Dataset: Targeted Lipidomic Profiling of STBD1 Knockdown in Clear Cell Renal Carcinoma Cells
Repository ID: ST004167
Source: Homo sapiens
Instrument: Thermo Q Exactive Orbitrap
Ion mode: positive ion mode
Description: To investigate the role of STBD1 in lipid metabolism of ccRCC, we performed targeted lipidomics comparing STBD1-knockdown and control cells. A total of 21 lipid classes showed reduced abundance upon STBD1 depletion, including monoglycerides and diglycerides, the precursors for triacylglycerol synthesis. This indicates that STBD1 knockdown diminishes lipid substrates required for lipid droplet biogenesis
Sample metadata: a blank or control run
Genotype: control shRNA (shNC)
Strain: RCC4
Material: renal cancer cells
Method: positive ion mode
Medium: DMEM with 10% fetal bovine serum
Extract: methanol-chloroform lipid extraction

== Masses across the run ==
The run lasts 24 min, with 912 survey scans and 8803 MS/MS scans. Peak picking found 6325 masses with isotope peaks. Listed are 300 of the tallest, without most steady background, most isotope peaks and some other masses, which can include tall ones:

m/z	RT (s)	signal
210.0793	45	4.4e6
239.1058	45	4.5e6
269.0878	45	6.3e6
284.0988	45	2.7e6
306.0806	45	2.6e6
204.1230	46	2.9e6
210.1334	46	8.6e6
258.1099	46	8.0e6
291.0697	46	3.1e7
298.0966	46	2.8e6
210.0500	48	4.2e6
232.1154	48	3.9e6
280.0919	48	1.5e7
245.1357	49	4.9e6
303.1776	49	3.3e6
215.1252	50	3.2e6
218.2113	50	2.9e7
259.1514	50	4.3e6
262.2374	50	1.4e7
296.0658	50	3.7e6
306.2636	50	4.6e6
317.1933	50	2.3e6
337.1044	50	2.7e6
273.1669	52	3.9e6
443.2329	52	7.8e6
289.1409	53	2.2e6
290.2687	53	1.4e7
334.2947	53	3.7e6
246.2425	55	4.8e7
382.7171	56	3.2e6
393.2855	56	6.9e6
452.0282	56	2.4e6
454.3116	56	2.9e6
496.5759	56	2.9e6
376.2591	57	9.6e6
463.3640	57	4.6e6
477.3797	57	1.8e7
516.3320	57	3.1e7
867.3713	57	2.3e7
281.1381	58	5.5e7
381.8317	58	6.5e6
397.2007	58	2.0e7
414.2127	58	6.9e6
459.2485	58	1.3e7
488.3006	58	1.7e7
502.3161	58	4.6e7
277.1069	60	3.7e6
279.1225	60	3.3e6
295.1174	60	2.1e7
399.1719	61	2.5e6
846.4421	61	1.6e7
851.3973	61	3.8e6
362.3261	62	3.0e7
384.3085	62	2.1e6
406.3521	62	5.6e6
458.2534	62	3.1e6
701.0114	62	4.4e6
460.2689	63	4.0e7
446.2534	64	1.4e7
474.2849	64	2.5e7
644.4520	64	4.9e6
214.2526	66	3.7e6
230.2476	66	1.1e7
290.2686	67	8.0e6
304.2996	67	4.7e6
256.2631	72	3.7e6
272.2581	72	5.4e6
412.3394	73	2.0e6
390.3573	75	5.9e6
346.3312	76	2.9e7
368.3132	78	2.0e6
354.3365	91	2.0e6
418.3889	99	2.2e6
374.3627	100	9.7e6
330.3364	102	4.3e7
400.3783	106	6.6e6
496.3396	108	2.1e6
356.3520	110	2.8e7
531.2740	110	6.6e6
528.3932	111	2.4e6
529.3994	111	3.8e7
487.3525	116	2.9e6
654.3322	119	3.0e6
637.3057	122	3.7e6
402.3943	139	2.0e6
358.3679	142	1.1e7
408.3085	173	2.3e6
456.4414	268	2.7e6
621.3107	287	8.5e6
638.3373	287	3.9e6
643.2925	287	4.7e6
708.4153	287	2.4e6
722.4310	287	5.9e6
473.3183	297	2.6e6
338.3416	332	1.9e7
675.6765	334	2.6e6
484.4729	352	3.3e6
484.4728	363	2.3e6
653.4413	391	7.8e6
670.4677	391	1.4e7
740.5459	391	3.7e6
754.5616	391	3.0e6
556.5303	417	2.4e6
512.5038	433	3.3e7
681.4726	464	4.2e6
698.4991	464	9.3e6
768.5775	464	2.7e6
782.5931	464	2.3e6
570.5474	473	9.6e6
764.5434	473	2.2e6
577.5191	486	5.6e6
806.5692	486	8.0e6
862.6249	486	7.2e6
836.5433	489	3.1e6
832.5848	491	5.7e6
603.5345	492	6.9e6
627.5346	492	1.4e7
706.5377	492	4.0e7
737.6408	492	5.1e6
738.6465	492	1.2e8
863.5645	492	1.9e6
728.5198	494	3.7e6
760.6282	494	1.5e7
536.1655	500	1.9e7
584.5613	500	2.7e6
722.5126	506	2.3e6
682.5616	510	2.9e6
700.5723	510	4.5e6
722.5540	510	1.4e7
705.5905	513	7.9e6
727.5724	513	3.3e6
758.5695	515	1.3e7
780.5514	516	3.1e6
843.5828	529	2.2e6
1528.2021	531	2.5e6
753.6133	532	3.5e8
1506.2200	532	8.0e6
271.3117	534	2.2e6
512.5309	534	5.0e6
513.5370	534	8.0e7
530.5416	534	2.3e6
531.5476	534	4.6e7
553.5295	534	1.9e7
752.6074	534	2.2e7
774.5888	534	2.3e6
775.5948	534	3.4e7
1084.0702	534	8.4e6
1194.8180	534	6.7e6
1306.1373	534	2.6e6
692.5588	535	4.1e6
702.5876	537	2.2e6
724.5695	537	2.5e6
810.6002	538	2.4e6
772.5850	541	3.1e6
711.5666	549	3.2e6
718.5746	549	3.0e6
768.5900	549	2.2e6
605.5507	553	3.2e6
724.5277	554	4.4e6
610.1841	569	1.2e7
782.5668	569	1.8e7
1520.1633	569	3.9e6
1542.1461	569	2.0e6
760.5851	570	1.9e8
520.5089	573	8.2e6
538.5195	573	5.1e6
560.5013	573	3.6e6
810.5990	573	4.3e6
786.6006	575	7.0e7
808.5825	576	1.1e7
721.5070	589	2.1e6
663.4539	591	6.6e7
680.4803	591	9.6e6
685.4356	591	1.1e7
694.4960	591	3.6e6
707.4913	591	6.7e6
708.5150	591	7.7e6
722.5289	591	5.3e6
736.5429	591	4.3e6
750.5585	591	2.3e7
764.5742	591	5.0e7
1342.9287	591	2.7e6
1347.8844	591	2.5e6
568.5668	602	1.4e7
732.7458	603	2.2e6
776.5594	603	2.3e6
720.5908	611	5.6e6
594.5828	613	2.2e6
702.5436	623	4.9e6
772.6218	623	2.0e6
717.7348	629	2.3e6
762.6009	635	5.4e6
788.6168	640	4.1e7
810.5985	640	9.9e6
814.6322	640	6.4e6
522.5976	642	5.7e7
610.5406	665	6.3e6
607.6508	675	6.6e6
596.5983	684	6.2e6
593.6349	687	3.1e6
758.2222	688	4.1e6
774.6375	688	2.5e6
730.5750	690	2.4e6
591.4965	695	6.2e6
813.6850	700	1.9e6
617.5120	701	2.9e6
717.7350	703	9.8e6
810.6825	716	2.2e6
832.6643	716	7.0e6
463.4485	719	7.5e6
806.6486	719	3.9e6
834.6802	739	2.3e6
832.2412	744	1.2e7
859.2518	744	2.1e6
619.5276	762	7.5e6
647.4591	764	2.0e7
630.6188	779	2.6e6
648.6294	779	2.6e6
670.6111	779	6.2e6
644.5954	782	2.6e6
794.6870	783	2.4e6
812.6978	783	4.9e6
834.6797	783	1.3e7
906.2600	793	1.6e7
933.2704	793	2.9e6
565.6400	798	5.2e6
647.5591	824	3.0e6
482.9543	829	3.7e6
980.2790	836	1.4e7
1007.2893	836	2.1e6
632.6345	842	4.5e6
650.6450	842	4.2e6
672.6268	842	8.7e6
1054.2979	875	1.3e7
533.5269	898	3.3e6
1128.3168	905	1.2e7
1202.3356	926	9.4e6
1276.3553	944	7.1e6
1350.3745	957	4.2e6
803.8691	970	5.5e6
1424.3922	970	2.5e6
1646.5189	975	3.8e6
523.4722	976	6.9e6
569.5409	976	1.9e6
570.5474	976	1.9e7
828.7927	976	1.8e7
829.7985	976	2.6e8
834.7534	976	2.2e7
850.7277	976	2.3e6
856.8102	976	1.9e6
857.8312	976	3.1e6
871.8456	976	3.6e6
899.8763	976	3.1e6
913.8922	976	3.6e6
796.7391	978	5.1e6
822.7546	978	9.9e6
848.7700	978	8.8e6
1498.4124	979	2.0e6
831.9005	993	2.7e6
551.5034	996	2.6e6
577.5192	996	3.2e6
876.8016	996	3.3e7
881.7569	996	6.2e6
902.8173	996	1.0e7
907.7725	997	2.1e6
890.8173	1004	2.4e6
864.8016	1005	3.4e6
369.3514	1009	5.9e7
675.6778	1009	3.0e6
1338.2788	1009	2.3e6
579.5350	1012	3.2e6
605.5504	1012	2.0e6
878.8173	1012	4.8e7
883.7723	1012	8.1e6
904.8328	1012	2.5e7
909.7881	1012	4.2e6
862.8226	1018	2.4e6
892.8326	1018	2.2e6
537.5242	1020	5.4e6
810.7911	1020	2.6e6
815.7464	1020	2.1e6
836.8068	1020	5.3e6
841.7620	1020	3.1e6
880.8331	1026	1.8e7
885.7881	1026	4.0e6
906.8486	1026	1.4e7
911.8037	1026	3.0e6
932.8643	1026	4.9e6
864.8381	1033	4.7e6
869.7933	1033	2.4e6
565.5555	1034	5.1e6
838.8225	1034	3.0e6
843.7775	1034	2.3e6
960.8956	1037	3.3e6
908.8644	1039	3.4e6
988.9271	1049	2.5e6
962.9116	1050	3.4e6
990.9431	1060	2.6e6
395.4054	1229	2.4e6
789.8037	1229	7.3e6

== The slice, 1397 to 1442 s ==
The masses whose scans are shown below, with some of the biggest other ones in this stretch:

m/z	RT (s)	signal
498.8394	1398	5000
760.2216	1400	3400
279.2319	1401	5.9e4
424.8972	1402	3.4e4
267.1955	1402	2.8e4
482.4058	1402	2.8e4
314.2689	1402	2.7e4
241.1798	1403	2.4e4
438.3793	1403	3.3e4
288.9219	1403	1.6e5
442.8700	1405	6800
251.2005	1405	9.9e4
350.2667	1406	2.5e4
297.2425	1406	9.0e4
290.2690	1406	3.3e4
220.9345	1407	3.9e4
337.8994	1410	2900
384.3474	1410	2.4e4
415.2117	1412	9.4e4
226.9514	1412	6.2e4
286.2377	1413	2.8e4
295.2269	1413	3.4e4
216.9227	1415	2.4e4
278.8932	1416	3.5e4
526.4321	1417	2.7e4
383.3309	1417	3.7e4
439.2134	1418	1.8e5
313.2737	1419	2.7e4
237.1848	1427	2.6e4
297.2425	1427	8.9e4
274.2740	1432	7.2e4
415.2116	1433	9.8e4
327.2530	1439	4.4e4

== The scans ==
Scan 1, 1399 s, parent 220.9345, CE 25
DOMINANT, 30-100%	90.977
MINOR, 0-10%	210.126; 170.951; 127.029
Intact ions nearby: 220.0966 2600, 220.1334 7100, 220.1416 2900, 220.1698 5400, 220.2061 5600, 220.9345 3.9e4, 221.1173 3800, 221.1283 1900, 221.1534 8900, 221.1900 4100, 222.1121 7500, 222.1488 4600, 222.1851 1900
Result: Likely inorganic or metal-containing ion.

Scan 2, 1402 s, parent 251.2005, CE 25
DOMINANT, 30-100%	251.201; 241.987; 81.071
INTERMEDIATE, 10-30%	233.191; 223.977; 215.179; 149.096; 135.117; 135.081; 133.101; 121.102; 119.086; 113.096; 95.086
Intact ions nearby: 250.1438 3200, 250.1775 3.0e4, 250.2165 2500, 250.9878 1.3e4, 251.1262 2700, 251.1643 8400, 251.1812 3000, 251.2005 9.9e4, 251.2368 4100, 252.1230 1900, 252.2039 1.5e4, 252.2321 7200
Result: Ion formula C16H27O2+; adduct and structure open.
Assigned peaks:
81.071 C6H9+
95.086 C7H11+
113.096 C7H13O+
119.086 C9H11+
121.102 C9H13+
133.101 C10H13+
135.081 C9H11O+
135.117 C10H15+
149.096 C10H13O+
215.179 C16H23+
233.191 C16H25O+
251.201 C16H27O2+ (precursor)

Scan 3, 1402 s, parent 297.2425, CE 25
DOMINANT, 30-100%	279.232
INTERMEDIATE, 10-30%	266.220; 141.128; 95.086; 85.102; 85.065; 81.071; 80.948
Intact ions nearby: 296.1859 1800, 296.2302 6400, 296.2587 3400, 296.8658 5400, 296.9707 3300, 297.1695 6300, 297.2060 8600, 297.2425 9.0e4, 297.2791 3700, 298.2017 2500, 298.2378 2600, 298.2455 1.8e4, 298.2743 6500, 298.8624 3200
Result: Likely formula C18H32O3 ([M+H]+, ion C18H33O3+).

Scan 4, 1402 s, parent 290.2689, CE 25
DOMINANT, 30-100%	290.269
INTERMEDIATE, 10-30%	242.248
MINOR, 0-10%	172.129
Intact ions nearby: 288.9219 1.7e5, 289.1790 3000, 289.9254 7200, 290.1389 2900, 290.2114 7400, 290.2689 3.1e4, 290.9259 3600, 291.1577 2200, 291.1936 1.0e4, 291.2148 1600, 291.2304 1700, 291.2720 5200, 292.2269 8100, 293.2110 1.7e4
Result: Best ion formula, uncertain: C16H36NO3+. This scan alone may not settle the call.
Assigned peaks:
242.248 C15H32NO+
290.269 C16H36NO3+ (precursor)

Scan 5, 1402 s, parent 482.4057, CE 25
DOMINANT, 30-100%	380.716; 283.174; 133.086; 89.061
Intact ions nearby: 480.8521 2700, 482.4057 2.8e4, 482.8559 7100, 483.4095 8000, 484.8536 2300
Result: Likely formula C25H52O7 ([M+NH4]+, ion C25H56NO7+). Likely class: Organooxygen compounds. This scan alone may not settle the call.
Candidates for C25H52O7 [M+NH4]+, with the chance of each:
23% CCCCCCCCCCCCCOCCOCCOCCOCCOCCOCCO
5% CCCCCCCCCCCC(C)OCCOCCOCCOCCOCCOCCO (in silico)
72% none of these

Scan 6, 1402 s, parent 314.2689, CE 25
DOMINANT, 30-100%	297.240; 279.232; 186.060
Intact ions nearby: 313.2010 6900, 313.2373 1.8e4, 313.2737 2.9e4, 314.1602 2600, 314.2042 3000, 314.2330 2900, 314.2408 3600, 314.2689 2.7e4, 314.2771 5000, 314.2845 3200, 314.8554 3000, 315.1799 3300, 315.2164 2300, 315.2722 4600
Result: Ion formula C18H36NO3+; adduct and structure open.

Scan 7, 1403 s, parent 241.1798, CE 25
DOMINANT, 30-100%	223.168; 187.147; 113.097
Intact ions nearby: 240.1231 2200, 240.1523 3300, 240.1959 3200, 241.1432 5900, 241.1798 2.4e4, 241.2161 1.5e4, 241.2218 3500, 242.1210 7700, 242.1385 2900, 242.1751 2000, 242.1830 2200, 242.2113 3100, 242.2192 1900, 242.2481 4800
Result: Ion formula C14H25O3+; adduct and structure open. This scan alone may not settle the call. The spectrum may be mixed.

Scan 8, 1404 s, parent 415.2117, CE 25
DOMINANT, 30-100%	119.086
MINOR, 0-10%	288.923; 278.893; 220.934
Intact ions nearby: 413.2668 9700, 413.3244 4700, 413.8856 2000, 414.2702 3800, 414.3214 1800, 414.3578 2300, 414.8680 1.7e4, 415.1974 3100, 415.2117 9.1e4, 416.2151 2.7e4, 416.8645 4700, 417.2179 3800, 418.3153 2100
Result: Best ion formula, uncertain: C24H31O6+.
Assigned peaks:
119.086 C9H11+
Candidates, with the chance of each:
47% Schizandrin, COc1cc2c(c(OC)c1OC)-c1c(cc(OC)c(OC)c1OC)CC(C)(O)C(C)C2 as [M+H-H2O]+
5% Dimethyldibenzylidene sorbitol, Cc1ccc(C2OC3COC(c4ccc(C)c(C)c4)OC3C(C(O)CO)O2)cc1C as [M+H]+
48% none of these

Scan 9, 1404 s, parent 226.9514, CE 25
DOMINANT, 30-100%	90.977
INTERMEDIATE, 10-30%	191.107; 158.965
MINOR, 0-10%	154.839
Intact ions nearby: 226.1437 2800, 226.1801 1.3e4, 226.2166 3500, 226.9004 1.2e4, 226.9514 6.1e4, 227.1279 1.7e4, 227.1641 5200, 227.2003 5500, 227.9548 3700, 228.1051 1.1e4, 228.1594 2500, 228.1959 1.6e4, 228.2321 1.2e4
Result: Likely salt cluster ion.

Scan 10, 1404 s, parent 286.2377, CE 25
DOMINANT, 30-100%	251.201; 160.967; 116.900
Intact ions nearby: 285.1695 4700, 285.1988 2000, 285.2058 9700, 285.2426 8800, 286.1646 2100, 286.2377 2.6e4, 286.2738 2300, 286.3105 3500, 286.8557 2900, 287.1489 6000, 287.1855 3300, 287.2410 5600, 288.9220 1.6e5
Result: Best ion formula, uncertain: C16H32NO3+.

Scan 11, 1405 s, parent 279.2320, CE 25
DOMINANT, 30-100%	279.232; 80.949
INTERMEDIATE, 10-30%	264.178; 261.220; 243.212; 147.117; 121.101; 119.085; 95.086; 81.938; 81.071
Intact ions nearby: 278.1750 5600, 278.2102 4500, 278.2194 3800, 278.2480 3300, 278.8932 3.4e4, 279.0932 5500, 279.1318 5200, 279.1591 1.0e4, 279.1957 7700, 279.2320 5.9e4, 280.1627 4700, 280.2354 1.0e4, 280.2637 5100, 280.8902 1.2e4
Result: Ion formula C18H31O2+; adduct and structure open. The spectrum may be mixed.

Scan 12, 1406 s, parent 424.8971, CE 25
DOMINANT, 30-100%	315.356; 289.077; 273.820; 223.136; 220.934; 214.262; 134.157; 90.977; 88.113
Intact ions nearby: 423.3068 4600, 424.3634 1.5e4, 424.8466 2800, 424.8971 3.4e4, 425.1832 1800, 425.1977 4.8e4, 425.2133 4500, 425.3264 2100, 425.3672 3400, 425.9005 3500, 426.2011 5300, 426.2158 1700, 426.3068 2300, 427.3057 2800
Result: Likely inorganic or metal-containing ion. This scan alone may not settle the call. The spectrum may be mixed.

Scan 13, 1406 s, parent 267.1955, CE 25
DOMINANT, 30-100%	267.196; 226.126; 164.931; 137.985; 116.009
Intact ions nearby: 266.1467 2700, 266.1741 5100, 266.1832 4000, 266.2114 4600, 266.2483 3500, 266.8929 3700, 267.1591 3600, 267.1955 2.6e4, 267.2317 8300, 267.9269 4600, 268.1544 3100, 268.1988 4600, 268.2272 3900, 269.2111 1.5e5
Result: Best ion formula, uncertain: C16H27O3+. This scan alone may not settle the call.

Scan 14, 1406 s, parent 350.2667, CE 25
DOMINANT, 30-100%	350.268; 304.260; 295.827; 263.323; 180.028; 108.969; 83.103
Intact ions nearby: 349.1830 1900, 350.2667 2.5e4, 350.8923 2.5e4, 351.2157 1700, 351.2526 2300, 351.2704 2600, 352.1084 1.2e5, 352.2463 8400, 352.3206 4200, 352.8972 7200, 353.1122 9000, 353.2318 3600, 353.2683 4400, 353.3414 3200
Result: Best ion formula, uncertain: C19H37NNaO3+. This scan alone may not settle the call. Some main peaks are unassigned, so the spectrum may be mixed.

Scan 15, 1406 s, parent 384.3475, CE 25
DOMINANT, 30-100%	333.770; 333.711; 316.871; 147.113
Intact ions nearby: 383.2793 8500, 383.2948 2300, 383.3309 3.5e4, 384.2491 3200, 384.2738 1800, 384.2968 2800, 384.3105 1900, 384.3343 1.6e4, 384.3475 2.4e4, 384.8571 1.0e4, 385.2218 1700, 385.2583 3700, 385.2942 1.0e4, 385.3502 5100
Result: Best ion formula, uncertain: C23H46NO3+. Some main peaks are unassigned, so the spectrum may be mixed. The spectrum may be mixed.

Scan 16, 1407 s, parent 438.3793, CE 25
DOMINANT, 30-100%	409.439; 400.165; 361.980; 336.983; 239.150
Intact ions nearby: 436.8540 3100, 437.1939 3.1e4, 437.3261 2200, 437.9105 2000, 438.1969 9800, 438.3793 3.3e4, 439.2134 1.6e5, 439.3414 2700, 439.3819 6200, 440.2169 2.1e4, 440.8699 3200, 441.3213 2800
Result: Best ion formula, uncertain: C23H52NO6+. This scan alone may not settle the call. Some main peaks are unassigned, so the spectrum may be mixed.

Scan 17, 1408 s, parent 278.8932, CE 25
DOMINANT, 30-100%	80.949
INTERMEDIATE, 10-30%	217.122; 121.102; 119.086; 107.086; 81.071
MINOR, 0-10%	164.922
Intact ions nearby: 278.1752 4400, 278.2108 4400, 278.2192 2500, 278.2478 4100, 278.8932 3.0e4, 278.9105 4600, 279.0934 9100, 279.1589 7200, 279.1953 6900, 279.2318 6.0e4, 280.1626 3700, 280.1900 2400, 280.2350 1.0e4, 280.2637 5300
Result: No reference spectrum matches. No formula scored well. The spectrum may be mixed.

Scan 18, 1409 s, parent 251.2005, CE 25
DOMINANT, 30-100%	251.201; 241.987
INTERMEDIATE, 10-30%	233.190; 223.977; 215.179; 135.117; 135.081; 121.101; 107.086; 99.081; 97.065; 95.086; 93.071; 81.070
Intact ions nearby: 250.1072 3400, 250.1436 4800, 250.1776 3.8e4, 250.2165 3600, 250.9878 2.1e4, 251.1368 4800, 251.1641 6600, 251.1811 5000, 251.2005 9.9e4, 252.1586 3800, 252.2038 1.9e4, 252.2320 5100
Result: Ion formula C16H27O2+; adduct and structure open.
Assigned peaks:
81.070 C6H9+
93.071 C7H9+
95.086 C7H11+
97.065 C6H9O+
99.081 C6H11O+
107.086 C8H11+
121.101 C9H13+
135.081 C9H11O+
135.117 C10H15+
251.201 C16H27O2+ (precursor)

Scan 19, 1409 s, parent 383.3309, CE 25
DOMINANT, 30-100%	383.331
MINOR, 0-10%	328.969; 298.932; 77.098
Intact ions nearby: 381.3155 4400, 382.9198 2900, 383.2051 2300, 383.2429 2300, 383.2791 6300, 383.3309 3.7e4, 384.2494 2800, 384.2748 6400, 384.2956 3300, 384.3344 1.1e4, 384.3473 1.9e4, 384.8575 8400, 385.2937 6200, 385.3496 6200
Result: Best ion formula, uncertain: C27H43O+. This scan alone may not settle the call.

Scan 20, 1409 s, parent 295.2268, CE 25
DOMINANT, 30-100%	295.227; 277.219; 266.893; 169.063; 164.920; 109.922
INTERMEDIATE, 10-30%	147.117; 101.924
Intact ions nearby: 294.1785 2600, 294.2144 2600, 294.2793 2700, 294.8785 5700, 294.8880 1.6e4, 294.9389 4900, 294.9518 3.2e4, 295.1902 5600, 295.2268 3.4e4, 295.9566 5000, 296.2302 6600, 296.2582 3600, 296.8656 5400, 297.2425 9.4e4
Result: Best ion formula, uncertain: C18H31O3+. This scan alone may not settle the call. Some main peaks are unassigned, so the spectrum may be mixed. The spectrum may be mixed.

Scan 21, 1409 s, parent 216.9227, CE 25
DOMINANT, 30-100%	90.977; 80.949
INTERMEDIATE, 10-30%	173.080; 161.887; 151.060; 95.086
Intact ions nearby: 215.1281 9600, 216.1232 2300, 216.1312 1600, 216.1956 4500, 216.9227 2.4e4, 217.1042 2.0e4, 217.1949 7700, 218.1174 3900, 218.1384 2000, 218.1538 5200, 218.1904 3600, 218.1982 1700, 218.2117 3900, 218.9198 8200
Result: Likely inorganic or metal-containing ion. The spectrum may be mixed.

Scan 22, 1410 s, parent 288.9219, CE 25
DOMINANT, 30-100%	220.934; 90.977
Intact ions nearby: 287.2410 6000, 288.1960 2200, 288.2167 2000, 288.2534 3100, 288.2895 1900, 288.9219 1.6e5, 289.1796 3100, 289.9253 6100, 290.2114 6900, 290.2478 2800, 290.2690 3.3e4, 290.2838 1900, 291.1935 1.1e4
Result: Likely inorganic or metal-containing ion.

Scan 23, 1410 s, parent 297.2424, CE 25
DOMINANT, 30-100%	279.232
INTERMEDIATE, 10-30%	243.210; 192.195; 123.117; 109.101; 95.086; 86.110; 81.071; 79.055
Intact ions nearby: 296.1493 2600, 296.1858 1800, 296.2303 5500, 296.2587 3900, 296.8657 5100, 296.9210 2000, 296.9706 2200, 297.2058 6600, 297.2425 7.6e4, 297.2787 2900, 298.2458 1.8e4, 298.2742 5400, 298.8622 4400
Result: Likely formula C18H32O3 ([M+H]+, ion C18H33O3+).

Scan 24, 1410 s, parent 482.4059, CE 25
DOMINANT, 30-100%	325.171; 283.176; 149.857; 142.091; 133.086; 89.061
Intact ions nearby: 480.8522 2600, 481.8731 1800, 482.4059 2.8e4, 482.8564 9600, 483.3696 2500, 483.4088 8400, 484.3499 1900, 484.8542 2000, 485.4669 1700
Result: [M+NH4]+ of C25H52O7; a weak lead is CCCCCCCCCCCCCOCCOCCOCCOCCOCCOCCO or something close to it. Likely class: Organooxygen compounds.
Assigned peaks:
283.176 C12H27O7+
Candidates for C25H52O7 [M+NH4]+, with the chance of each:
30% CCCCCCCCCCCCCOCCOCCOCCOCCOCCOCCO
70% none of these

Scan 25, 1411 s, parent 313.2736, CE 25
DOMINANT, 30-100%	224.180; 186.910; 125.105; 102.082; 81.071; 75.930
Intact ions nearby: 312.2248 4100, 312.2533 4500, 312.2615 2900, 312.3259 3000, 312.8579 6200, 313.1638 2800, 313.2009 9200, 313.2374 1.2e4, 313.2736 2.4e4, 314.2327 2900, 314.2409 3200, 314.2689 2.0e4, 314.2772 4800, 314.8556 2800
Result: Best ion formula, uncertain: C19H37O3+. Some main peaks are unassigned, so the spectrum may be mixed. The spectrum may be mixed.

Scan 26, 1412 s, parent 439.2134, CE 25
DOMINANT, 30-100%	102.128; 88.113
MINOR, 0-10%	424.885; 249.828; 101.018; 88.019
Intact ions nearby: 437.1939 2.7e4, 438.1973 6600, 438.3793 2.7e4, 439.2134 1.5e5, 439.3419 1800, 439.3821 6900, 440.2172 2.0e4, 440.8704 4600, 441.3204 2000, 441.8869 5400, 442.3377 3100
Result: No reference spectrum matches. No formula scored well. Low-mass fragments fit 102.128 C6H16N+, 88.113 C5H14N+.

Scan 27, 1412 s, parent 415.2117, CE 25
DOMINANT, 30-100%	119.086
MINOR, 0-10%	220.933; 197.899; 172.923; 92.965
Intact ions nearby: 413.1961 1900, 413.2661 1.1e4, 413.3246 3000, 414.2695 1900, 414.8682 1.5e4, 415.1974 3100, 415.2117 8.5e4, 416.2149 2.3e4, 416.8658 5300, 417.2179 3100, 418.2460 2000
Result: Ion formula C24H31O6+; adduct and structure open.
Assigned peaks:
119.086 C9H11+

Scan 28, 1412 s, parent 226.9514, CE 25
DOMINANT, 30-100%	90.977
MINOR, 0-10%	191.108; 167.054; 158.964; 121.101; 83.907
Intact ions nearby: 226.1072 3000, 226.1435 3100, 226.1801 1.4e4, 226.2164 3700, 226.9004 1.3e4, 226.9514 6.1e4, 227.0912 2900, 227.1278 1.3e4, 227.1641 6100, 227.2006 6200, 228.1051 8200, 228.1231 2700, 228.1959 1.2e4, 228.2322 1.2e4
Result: Likely salt cluster ion.

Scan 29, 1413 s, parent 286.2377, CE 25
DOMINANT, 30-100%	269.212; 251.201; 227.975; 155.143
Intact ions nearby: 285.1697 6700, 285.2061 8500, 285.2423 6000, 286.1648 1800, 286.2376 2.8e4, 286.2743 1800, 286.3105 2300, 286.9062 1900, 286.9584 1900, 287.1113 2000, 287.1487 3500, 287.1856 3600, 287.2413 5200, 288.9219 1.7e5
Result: Ion formula C16H32NO3+; adduct and structure open.
Assigned peaks:
155.143 C10H19O+
251.201 C16H27O2+
269.212 C16H29O3+

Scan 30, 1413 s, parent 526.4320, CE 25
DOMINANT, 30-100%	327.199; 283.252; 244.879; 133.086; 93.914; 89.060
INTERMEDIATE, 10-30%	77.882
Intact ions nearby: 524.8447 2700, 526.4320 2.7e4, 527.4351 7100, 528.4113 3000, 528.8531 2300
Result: Ion formula C27H60NO8+; adduct and structure open. Likely class: Organooxygen compounds.

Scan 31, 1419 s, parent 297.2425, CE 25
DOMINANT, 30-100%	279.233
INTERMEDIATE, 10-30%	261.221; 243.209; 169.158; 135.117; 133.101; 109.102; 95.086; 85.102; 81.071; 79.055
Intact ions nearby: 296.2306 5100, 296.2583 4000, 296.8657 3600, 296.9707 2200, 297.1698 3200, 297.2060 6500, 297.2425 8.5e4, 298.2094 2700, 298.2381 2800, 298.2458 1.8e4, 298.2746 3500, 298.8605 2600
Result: Ion formula C18H33O3+; adduct and structure open.
Assigned peaks:
79.055 C6H7+
81.071 C6H9+
85.102 C6H13+
95.086 C7H11+
109.102 C8H13+
133.101 C10H13+
135.117 C10H15+
279.233 C18H31O2+

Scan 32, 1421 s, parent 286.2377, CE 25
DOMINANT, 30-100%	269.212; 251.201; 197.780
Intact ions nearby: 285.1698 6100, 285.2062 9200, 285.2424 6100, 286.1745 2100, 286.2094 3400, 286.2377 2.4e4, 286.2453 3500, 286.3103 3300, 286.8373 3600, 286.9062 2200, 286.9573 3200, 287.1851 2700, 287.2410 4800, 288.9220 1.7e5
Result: Ion formula C16H32NO3+; adduct and structure open.
Assigned peaks:
251.201 C16H27O2+
269.212 C16H29O3+

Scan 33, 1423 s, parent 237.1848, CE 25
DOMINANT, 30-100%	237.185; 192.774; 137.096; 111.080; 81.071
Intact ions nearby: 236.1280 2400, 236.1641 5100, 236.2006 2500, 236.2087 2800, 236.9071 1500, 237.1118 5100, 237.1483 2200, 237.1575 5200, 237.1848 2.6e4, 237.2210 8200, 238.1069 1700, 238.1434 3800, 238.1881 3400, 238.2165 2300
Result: Ion formula C15H25O2+; adduct and structure open.
Assigned peaks:
81.071 C6H9+
111.080 C7H11O+
237.185 C15H25O2+ (precursor)

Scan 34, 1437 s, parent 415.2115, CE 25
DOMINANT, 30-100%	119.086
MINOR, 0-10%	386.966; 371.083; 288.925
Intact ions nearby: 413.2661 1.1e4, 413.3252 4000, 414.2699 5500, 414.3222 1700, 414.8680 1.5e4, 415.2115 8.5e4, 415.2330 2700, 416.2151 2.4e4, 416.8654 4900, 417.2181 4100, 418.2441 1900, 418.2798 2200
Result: Ion formula C24H31O6+; adduct and structure open.
Assigned peaks:
119.086 C9H11+

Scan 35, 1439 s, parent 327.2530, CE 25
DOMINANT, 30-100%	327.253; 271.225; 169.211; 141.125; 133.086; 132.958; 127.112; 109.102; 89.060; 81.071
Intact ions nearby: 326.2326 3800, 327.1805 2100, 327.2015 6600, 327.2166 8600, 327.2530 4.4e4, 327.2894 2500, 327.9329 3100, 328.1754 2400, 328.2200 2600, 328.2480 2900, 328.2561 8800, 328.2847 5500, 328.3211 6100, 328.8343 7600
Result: Ion formula C19H35O4+; adduct and structure open.
Assigned peaks:
81.071 C6H9+
109.102 C8H13+
127.112 C8H15O+
327.253 C19H35O4+ (precursor)

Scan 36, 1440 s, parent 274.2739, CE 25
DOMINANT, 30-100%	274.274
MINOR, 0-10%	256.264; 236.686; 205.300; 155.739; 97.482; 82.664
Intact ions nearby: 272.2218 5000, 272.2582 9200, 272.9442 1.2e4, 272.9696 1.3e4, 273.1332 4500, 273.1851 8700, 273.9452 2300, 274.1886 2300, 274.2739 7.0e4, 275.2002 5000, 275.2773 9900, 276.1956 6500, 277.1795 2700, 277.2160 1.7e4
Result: Best ion formula, uncertain: C16H36NO2+. This scan alone may not settle the call.

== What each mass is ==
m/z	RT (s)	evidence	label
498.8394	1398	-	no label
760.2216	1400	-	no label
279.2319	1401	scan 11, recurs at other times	probably C18H31O2+ (the spectrum may be mixed) (perhaps background, or a peak's tail)
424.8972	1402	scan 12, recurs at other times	probably an inorganic or metal-containing ion (perhaps background, or a peak's tail)
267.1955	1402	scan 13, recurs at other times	tentatively C16H27O3+ (perhaps background, or a peak's tail)
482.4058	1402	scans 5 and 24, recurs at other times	tentatively CCCCCCCCCCCCCOCCOCCOCCOCCOCCOCCO or an isomer, C25H52O7 [M+NH4]+, usually a lab contaminant (perhaps background, or a peak's tail)
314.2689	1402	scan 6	probably C18H36NO3+
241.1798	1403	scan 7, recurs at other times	probably C14H25O3+ (the spectrum may be mixed) (perhaps background, or a peak's tail)
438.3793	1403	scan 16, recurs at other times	tentatively C23H52NO6+ (the spectrum may be mixed) (perhaps background, or a peak's tail)
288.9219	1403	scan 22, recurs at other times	probably an inorganic or metal-containing ion (perhaps background, or a peak's tail)
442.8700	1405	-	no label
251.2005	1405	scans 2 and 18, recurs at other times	C16H27O2+ (perhaps background, or a peak's tail)
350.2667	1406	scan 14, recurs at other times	tentatively C19H37NNaO3+ (the spectrum may be mixed) (perhaps background, or a peak's tail)
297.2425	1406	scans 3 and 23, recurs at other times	probably C18H32O3 [M+H]+ (perhaps background, or a peak's tail)
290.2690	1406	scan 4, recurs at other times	tentatively C16H36NO3+ (perhaps background, or a peak's tail)
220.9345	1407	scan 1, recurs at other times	probably an inorganic or metal-containing ion (perhaps background, or a peak's tail)
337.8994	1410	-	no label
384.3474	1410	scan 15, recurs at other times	tentatively C23H46NO3+ (the spectrum may be mixed) (perhaps background, or a peak's tail)
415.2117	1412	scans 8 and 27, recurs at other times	tentatively C24H31O6+ (perhaps background, or a peak's tail)
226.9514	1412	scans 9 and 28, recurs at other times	probably a salt cluster ion (perhaps background, or a peak's tail)
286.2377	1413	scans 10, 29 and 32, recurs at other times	tentatively C16H32NO3+ (perhaps background, or a peak's tail)
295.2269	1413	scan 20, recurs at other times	tentatively C18H31O3+ (the spectrum may be mixed) (perhaps background, or a peak's tail)
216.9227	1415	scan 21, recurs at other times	probably an inorganic or metal-containing ion (perhaps background, or a peak's tail)
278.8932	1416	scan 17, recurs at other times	no label (perhaps background, or a peak's tail)
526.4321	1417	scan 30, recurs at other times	C27H60NO8+ (perhaps background, or a peak's tail)
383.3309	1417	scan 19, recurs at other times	tentatively C27H43O+ (perhaps background, or a peak's tail)
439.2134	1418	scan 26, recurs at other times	no label (perhaps background, or a peak's tail)
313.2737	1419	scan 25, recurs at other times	tentatively C19H37O3+ (the spectrum may be mixed) (perhaps background, or a peak's tail)
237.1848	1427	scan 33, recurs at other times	C15H25O2+ (perhaps background, or a peak's tail)
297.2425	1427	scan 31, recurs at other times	C18H33O3+ (perhaps background, or a peak's tail)
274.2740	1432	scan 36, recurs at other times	tentatively C16H36NO2+ (perhaps background, or a peak's tail)
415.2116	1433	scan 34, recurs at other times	C24H31O6+ (perhaps background, or a peak's tail)
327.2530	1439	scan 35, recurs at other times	C19H35O4+ (perhaps background, or a peak's tail)